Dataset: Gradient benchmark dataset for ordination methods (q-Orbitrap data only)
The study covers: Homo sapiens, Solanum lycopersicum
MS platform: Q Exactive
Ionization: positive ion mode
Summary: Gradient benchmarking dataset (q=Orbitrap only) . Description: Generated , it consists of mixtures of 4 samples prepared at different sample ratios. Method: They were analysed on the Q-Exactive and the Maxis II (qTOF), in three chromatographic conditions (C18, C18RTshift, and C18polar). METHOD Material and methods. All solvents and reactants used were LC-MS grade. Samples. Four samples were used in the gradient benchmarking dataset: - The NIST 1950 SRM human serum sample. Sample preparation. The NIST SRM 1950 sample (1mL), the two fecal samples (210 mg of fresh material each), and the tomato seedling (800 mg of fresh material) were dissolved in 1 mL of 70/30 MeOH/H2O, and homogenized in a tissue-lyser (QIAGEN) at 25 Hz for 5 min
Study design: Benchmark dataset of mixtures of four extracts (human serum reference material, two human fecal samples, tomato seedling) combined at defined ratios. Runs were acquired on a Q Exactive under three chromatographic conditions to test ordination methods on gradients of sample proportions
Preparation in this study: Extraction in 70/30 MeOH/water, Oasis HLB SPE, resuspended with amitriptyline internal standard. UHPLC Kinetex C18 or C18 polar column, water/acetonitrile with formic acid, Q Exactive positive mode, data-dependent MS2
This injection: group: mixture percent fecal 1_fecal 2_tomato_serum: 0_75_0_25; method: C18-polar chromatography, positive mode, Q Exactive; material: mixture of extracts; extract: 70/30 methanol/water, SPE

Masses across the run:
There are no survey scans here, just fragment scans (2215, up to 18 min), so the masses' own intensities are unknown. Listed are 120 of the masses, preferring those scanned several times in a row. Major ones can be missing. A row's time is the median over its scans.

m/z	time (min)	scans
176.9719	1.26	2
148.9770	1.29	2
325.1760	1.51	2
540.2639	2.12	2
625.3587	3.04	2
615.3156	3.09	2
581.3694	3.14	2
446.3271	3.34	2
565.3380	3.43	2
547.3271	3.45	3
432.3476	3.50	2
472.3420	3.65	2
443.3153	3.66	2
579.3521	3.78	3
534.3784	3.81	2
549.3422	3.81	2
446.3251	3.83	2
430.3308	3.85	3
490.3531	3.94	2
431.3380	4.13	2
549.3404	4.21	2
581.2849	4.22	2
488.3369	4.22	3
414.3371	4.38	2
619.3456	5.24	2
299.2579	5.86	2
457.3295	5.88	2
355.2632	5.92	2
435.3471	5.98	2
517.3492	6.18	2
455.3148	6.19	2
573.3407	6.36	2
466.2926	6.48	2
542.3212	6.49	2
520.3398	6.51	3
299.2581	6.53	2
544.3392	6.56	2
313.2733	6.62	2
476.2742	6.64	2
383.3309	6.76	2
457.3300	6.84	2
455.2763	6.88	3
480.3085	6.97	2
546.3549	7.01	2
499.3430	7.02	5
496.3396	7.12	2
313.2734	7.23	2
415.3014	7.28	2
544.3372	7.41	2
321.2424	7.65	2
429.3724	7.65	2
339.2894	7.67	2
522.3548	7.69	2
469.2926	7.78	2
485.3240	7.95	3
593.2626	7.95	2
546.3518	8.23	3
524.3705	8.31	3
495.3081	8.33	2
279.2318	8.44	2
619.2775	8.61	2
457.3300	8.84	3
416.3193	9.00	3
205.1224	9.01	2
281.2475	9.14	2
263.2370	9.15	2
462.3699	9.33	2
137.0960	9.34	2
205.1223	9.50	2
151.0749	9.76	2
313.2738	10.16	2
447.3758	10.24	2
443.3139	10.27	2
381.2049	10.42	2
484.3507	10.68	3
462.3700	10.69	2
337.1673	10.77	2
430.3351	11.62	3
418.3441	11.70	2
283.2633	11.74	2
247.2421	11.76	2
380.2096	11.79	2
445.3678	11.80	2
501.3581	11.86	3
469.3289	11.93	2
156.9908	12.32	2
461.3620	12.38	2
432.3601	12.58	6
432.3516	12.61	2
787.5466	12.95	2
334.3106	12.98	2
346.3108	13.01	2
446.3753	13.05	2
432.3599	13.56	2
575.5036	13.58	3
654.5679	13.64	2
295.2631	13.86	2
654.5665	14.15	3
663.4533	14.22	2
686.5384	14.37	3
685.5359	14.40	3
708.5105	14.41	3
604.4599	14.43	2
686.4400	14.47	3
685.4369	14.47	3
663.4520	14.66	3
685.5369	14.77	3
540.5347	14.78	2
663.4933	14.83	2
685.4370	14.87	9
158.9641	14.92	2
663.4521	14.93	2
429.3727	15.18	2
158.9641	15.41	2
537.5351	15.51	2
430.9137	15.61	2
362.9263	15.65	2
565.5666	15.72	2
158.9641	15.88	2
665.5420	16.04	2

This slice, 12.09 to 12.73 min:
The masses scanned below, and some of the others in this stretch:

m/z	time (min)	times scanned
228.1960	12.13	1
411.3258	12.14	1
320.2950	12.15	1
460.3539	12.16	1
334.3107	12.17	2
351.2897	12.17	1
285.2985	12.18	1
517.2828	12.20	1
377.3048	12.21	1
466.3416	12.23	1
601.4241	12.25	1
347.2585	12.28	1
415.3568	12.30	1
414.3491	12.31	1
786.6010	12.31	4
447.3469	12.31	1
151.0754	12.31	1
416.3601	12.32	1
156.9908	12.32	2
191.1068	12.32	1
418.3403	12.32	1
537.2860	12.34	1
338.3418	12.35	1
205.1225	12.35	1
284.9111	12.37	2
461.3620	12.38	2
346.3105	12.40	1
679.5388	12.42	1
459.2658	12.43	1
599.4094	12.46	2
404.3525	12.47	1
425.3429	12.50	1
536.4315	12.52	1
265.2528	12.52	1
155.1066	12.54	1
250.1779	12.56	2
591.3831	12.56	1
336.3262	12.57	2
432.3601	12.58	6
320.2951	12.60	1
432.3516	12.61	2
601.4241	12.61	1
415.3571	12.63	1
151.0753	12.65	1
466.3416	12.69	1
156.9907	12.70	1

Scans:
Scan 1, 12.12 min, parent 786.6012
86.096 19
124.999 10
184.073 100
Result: Lipid: PC 36:2 (C44H84NO8P, [M+H]+).
Peak formulas, by exact mass:
  m/z 184.073 C5H15NO4P+
  m/z 124.999 C2H6O4P+
  m/z 86.096 C5H12N+

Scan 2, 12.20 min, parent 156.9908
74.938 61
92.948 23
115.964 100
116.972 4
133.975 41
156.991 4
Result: Reads as inorganic or metal-containing ion. (p = 0.80)

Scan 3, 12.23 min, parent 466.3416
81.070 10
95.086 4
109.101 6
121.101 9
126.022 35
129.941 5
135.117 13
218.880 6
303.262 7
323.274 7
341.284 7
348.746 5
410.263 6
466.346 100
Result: Small ions: 135.117 C10H15+, 121.101 C9H13+, 109.101 C8H13+, 95.086 C7H11+, 81.070 C6H9+.

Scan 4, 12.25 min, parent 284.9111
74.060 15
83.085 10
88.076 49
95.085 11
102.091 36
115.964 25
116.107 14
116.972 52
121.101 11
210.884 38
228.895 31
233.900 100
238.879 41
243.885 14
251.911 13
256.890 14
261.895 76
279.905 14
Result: Reads as inorganic or metal-containing ion. (p = 0.80)

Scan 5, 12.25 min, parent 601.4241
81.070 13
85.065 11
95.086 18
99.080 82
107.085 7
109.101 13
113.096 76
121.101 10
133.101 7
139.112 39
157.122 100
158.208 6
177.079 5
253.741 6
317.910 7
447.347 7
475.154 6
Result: Formula candidates: C40H57O4+ 0.31. Small ions: 157.122 C9H17O2+, 139.112 C9H15O+, 133.101 C10H13+, 121.101 C9H13+, 113.096 C7H13O+, 109.101 C8H13+, 107.085 C8H11+, 99.080 C6H11O+, 95.086 C7H11+, 85.065 C5H9O+, 81.070 C6H9+.

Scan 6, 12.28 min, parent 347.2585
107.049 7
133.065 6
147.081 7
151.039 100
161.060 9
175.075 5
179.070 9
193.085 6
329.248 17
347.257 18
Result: Ion C22H35O3+, likely [M+H]+ of C22H34O3; structure open. (p = 0.70). Class: Benzene and substituted derivatives.
Peak formulas, by exact mass:
  m/z 347.257 precursor
  m/z 329.248 C22H33O2+ (loss of H2O)
  m/z 193.085 C11H13O3+ (loss of C11H22)
  m/z 179.070 C10H11O3+ (loss of C12H24)
  m/z 175.075 C11H11O2+ (loss of C11H24O)
  m/z 161.060 C10H9O2+ (loss of C12H26O)
  m/z 151.039 C8H7O3+ (loss of C14H28)
  m/z 147.081 C10H11O+
  m/z 133.065 C9H9O+
  m/z 107.049 C7H7O+

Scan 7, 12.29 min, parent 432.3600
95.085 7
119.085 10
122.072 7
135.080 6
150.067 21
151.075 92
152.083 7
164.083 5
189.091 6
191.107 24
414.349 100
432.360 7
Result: Formula candidates: C26H46N3O2+ 0.55. If right, neutral C26H45N3O2, [M+H]+. Under C26H46N3O2+: peaks explained: 414.349 C26H44N3O+, 191.107 C12H15O2+, 189.091 C12H13O2+, 151.075 C9H11O2+, 135.080 C9H11O+, 119.085 C9H11+, 95.085 C7H11+. Mass differences fit H2O to 414.349.

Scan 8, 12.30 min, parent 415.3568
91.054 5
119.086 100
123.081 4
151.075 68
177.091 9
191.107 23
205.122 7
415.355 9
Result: Composition C28H47O2+; not identified further. (p = 0.98).
Peak formulas, by exact mass:
  m/z 415.355 precursor
  m/z 205.122 C13H17O2+
  m/z 191.107 C12H15O2+
  m/z 177.091 C11H13O2+
  m/z 151.075 C9H11O2+
  m/z 123.081 C8H11O+
  m/z 119.086 C9H11+
  m/z 91.054 C7H7+

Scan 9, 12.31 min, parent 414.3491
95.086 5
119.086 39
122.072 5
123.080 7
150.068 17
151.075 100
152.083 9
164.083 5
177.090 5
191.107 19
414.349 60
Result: Small ions: 151.075 C9H11O2+, 123.080 C8H11O+, 119.086 C9H11+, 95.086 C7H11+.

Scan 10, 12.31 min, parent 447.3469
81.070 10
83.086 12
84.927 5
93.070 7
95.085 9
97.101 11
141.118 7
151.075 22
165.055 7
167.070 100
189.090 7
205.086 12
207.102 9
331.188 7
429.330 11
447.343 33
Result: Tentative composition C28H47O4+. (p = 0.78).
Peak formulas, by exact mass:
  m/z 447.343 precursor
  m/z 207.102 C12H15O3+
  m/z 205.086 C12H13O3+
  m/z 189.090 C12H13O2+
  m/z 167.070 C9H11O3+
  m/z 165.055 C9H9O3+
  m/z 151.075 C9H11O2+
  m/z 97.101 C7H13+
  m/z 95.085 C7H11+
  m/z 93.070 C7H9+
  m/z 83.086 C6H11+
  m/z 81.070 C6H9+

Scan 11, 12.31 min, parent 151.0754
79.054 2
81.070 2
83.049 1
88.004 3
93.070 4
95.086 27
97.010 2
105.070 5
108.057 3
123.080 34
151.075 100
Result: Composition C9H11O2+; not identified further. (p = 1.00).
Peak formulas, by exact mass:
  m/z 151.075 precursor
  m/z 123.080 C8H11O+ (loss of CO)
  m/z 105.070 C8H9+ (loss of CH2O2)
  m/z 95.086 C7H11+ (loss of C2O2)
  m/z 93.070 C7H9+ (loss of C2H2O2)
  m/z 83.049 C5H7O+ (loss of C4H4O)
  m/z 81.070 C6H9+ (loss of C3H2O2)
  m/z 79.054 C6H7+ (loss of C3H4O2)

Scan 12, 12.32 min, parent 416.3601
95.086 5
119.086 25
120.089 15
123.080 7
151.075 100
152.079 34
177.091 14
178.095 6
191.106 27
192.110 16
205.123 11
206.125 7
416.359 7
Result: Composition C28H47O2+; not identified further. The selected precursor is its M+1 isotope peak. (p = 0.96)

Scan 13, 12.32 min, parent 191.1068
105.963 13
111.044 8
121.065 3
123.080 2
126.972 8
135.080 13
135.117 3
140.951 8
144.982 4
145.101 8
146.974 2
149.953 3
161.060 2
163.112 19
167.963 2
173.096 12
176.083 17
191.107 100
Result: Composition C12H15O2+; not identified further. (p = 1.00).
Peak formulas, by exact mass:
  m/z 191.107 precursor
  m/z 176.083 C11H12O2+•
  m/z 173.096 C12H13O+ (loss of H2O)
  m/z 163.112 C11H15O+ (loss of CO)
  m/z 161.060 C10H9O2+ (loss of C2H6)
  m/z 145.101 C11H13+ (loss of CH2O2)
  m/z 135.117 C10H15+ (loss of C2O2)
  m/z 135.080 C9H11O+ (loss of C3H4O)
  m/z 123.080 C8H11O+ (loss of C4H4O)
  m/z 121.065 C8H9O+ (loss of C4H6O)
  m/z 111.044 C6H7O2+ (loss of C6H8)

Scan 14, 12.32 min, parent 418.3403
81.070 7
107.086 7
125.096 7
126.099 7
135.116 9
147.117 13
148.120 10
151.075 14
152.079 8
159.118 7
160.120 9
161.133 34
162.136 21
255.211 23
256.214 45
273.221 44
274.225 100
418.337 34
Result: Composition C27H45O3+; not identified further. The selected precursor is its M+1 isotope peak.

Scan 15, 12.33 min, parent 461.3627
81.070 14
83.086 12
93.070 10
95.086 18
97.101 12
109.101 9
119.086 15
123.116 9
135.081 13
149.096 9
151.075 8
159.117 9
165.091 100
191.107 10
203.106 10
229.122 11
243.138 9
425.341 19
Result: Tentatively 13'-carboxy-alpha-tocopherol, Cc1c(C)c2c(c(C)c1O)CCC(C)(CCCC(C)CCCC(C)CCCC(C)C(=O)O)O2 or a related isomer (C29H48O4, [M+H]+). (p = 0.51). Class: Prenol lipids.
Peak formulas, by exact mass:
  m/z 425.341 C29H45O2+ (loss of 2 H2O)
  m/z 243.138 C16H19O2+
  m/z 229.122 C15H17O2+
  m/z 203.106 C13H15O2+
  m/z 191.107 C12H15O2+
  m/z 165.091 C10H13O2+
  m/z 159.117 C12H15+
  m/z 151.075 C9H11O2+
  m/z 149.096 C10H13O+
  m/z 135.081 C9H11O+
  m/z 123.116 C9H15+
  m/z 119.086 C9H11+
  m/z 109.101 C8H13+
  m/z 97.101 C7H13+
  m/z 95.086 C7H11+
  m/z 93.070 C7H9+
  m/z 83.086 C6H11+
  m/z 81.070 C6H9+
Ranked candidates for C29H48O4 [M+H]+:
  13'-carboxy-alpha-tocopherol, Cc1c(C)c2c(c(C)c1O)CCC(C)(CCCC(C)CCCC(C)CCCC(C)C(=O)O)O2: 0.32
  other: 0.68

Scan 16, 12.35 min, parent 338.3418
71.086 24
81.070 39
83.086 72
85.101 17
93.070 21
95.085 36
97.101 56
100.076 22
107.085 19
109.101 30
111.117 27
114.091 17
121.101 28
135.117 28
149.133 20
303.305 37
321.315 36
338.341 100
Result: Ion C22H44NO+, likely [M+H]+ of C22H43NO; structure open. (p = 0.97). Class: Fatty Acyls.
Peak formulas, by exact mass:
  m/z 338.341 precursor
  m/z 321.315 C22H41O+ (loss of NH3)
  m/z 303.305 C22H39+ (loss of H2O + NH3)
  m/z 149.133 C11H17+
  m/z 135.117 C10H15+
  m/z 121.101 C9H13+
  m/z 114.091 C6H12NO+
  m/z 111.117 C8H15+
  m/z 109.101 C8H13+
  m/z 107.085 C8H11+
  m/z 100.076 C5H10NO+
  m/z 97.101 C7H13+
  m/z 95.085 C7H11+
  m/z 93.070 C7H9+
  m/z 85.101 C6H13+
  m/z 83.086 C6H11+
  m/z 81.070 C6H9+
  m/z 71.086 C5H11+

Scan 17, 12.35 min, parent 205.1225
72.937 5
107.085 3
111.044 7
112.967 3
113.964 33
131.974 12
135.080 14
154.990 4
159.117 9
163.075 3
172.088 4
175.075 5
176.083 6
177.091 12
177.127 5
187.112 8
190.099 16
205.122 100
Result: Composition C13H17O2+; not identified further. (p = 0.94).
Peak formulas, by exact mass:
  m/z 205.122 precursor
  m/z 190.099 C12H14O2+•
  m/z 187.112 C13H15O+ (loss of H2O)
  m/z 177.127 C12H17O+ (loss of CO)
  m/z 177.091 C11H13O2+ (loss of C2H4)
  m/z 176.083 C11H12O2+•
  m/z 175.075 C11H11O2+ (loss of C2H6)
  m/z 172.088 C12H12O+•
  m/z 163.075 C10H11O2+ (loss of C3H6)
  m/z 159.117 C12H15+ (loss of CH2O2)
  m/z 135.080 C9H11O+ (loss of C4H6O)
  m/z 111.044 C6H7O2+ (loss of C7H10)
  m/z 107.085 C8H11+ (loss of C5H6O2)
Ranked candidates for C13H16O2 [M+H]+:
  2,5,7,8-tetramethyl-2H-chromen-6-ol, Cc1c(C)c2c(c(C)c1O)C=CC(C)O2: 0.15
  2,2,5,8-tetramethylchromen-6-ol, Cc1cc(O)c(C)c2c1OC(C)(C)C=C2: 0.06
  other: 0.79

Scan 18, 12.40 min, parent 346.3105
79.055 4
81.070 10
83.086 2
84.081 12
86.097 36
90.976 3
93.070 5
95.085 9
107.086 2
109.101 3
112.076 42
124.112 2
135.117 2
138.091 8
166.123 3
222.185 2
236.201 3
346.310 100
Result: Ion C23H40NO+, likely [M+H]+ of C23H39NO; structure open. (p = 0.96). Class: Piperidines.
Peak formulas, by exact mass:
  m/z 346.310 precursor
  m/z 236.201 C15H26NO+ (loss of C8H14)
  m/z 222.185 C14H24NO+ (loss of C9H16)
  m/z 166.123 C10H16NO+ (loss of C13H24)
  m/z 138.091 C8H12NO+
  m/z 135.117 C10H15+
  m/z 124.112 C8H14N+
  m/z 112.076 C6H10NO+
  m/z 109.101 C8H13+
  m/z 107.086 C8H11+
  m/z 95.085 C7H11+
  m/z 93.070 C7H9+
  m/z 86.097 C5H12N+
  m/z 84.081 C5H10N+
  m/z 83.086 C6H11+
  m/z 81.070 C6H9+
  m/z 79.055 C6H7+

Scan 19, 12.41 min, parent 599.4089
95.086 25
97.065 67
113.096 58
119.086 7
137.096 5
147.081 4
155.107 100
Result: Tentative composition C40H55O4+. (p = 0.67).
Peak formulas, by exact mass:
  m/z 155.107 C9H15O2+
  m/z 147.081 C10H11O+
  m/z 137.096 C9H13O+
  m/z 119.086 C9H11+
  m/z 113.096 C7H13O+
  m/z 97.065 C6H9O+
  m/z 95.086 C7H11+

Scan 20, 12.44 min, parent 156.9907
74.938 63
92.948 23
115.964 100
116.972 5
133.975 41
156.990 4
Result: Reads as inorganic or metal-containing ion. (p = 0.80)

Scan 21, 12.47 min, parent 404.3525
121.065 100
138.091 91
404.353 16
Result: Ion C26H46NO2+, likely [M+H]+ of C26H45NO2; structure open. (p = 0.75).
Peak formulas, by exact mass:
  m/z 404.353 precursor
  m/z 138.091 C8H12NO+
  m/z 121.065 C8H9O+

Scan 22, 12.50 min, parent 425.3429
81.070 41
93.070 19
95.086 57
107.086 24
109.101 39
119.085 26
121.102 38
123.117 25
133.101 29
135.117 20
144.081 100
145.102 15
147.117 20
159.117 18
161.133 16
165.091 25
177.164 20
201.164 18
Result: Composition C29H45O2+; not identified further. (p = 0.90).
Peak formulas, by exact mass:
  m/z 201.164 C15H21+
  m/z 177.164 C13H21+
  m/z 165.091 C10H13O2+
  m/z 161.133 C12H17+
  m/z 159.117 C12H15+
  m/z 147.117 C11H15+
  m/z 145.102 C11H13+
  m/z 135.117 C10H15+
  m/z 133.101 C10H13+
  m/z 123.117 C9H15+
  m/z 121.102 C9H13+
  m/z 119.085 C9H11+
  m/z 109.101 C8H13+
  m/z 107.086 C8H11+
  m/z 95.086 C7H11+
  m/z 93.070 C7H9+
  m/z 81.070 C6H9+

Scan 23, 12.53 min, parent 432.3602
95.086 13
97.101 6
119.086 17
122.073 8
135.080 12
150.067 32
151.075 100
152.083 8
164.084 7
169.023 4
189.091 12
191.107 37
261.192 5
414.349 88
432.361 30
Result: Formula candidates: C24H51NO3P+ 0.22. Mass differences fit H2O to 414.349. Small ions: 151.075 C9H11O2+, 135.080 C9H11O+, 119.086 C9H11+, 95.086 C7H11+.

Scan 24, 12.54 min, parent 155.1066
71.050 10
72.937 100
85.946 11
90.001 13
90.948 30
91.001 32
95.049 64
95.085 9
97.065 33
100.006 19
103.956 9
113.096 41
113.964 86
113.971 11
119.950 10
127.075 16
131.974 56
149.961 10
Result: Tentative composition C9H15O2+. Some main peaks are unassigned, so the spectrum may be mixed.

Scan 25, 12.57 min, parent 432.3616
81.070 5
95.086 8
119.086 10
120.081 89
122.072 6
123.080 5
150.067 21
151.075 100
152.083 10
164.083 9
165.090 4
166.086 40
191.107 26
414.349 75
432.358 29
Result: Small ions: 166.086 C9H12NO2+, 120.081 C8H10N+, 119.086 C9H11+, 95.086 C7H11+, 81.070 C6H9+. Commonly read as 120.081 (phenylalanine immonium), though other structures fit.

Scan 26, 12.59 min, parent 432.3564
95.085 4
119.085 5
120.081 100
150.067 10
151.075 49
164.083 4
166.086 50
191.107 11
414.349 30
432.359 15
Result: Small ions: 166.086 C9H12NO2+, 151.075 C9H11O2+, 120.081 C8H10N+, 119.085 C9H11+. Commonly read as 120.081 (phenylalanine immonium), though other structures fit.

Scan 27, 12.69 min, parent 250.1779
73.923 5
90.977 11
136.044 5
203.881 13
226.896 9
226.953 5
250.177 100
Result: Reads as inorganic or metal-containing ion. A better scan would help confirm this. (p = 0.78)

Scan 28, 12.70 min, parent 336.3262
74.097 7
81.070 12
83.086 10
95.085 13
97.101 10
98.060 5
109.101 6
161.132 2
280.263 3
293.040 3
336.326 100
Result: Tentatively the lipid FA 18:2 amide of isobutylamine (C22H41NO, [M+H]+). (p = 0.53).
Peak formulas, by exact mass:
  m/z 336.326 precursor
  m/z 280.263 C18H34NO+ (loss of C4H8)
  m/z 161.132 C12H17+
  m/z 109.101 C8H13+
  m/z 98.060 C5H8NO+
  m/z 97.101 C7H13+
  m/z 95.085 C7H11+
  m/z 83.086 C6H11+
  m/z 81.070 C6H9+
  m/z 74.097 C4H12N+

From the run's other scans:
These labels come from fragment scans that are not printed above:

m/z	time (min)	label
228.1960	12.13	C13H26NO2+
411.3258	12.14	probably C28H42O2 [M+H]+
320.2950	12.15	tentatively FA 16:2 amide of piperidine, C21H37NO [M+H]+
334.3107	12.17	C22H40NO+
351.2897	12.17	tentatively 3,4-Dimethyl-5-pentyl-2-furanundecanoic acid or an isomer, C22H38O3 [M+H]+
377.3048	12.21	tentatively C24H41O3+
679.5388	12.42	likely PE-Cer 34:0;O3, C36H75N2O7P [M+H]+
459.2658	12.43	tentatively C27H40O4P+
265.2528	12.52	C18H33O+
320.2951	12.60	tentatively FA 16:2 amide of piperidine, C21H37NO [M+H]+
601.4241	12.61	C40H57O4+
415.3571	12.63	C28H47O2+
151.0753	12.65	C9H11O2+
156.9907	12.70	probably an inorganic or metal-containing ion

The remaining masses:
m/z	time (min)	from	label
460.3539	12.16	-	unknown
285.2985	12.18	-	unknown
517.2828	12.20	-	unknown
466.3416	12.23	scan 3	unknown
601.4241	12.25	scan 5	unknown
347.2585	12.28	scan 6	probably C22H34O3 [M+H]+
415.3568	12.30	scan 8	C28H47O2+
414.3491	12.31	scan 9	unknown
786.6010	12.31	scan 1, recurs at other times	PC 36:2, C44H84NO8P [M+H]+ (perhaps background, or a peak's tail)
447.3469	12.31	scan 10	tentatively C28H47O4+
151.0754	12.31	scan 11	C9H11O2+
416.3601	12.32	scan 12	perhaps an isotope peak of C28H47O2+
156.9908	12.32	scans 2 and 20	probably an inorganic or metal-containing ion
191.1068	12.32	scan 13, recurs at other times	C12H15O2+ (perhaps background, or a peak's tail)
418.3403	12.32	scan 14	perhaps an isotope peak of C27H45O3+
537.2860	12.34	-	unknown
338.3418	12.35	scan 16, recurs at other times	probably C22H43NO [M+H]+ (perhaps background, or a peak's tail)
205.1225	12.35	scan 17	C13H17O2+
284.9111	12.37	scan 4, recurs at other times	probably an inorganic or metal-containing ion (perhaps background, or a peak's tail)
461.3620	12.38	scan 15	tentatively 13'-carboxy-alpha-tocopherol or an isomer, C29H48O4 [M+H]+
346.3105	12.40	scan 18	probably C23H39NO [M+H]+
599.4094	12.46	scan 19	tentatively C40H55O4+
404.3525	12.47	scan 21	probably C26H45NO2 [M+H]+
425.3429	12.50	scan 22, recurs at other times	C29H45O2+ (perhaps background, or a peak's tail)
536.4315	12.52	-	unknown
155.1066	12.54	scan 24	tentatively C9H15O2+ (the spectrum may be mixed)
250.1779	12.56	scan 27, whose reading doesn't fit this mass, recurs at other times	unknown (perhaps background, or a peak's tail)
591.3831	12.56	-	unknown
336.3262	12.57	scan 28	tentatively FA 18:2 amide of isobutylamine, C22H41NO [M+H]+
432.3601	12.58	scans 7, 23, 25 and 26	unknown
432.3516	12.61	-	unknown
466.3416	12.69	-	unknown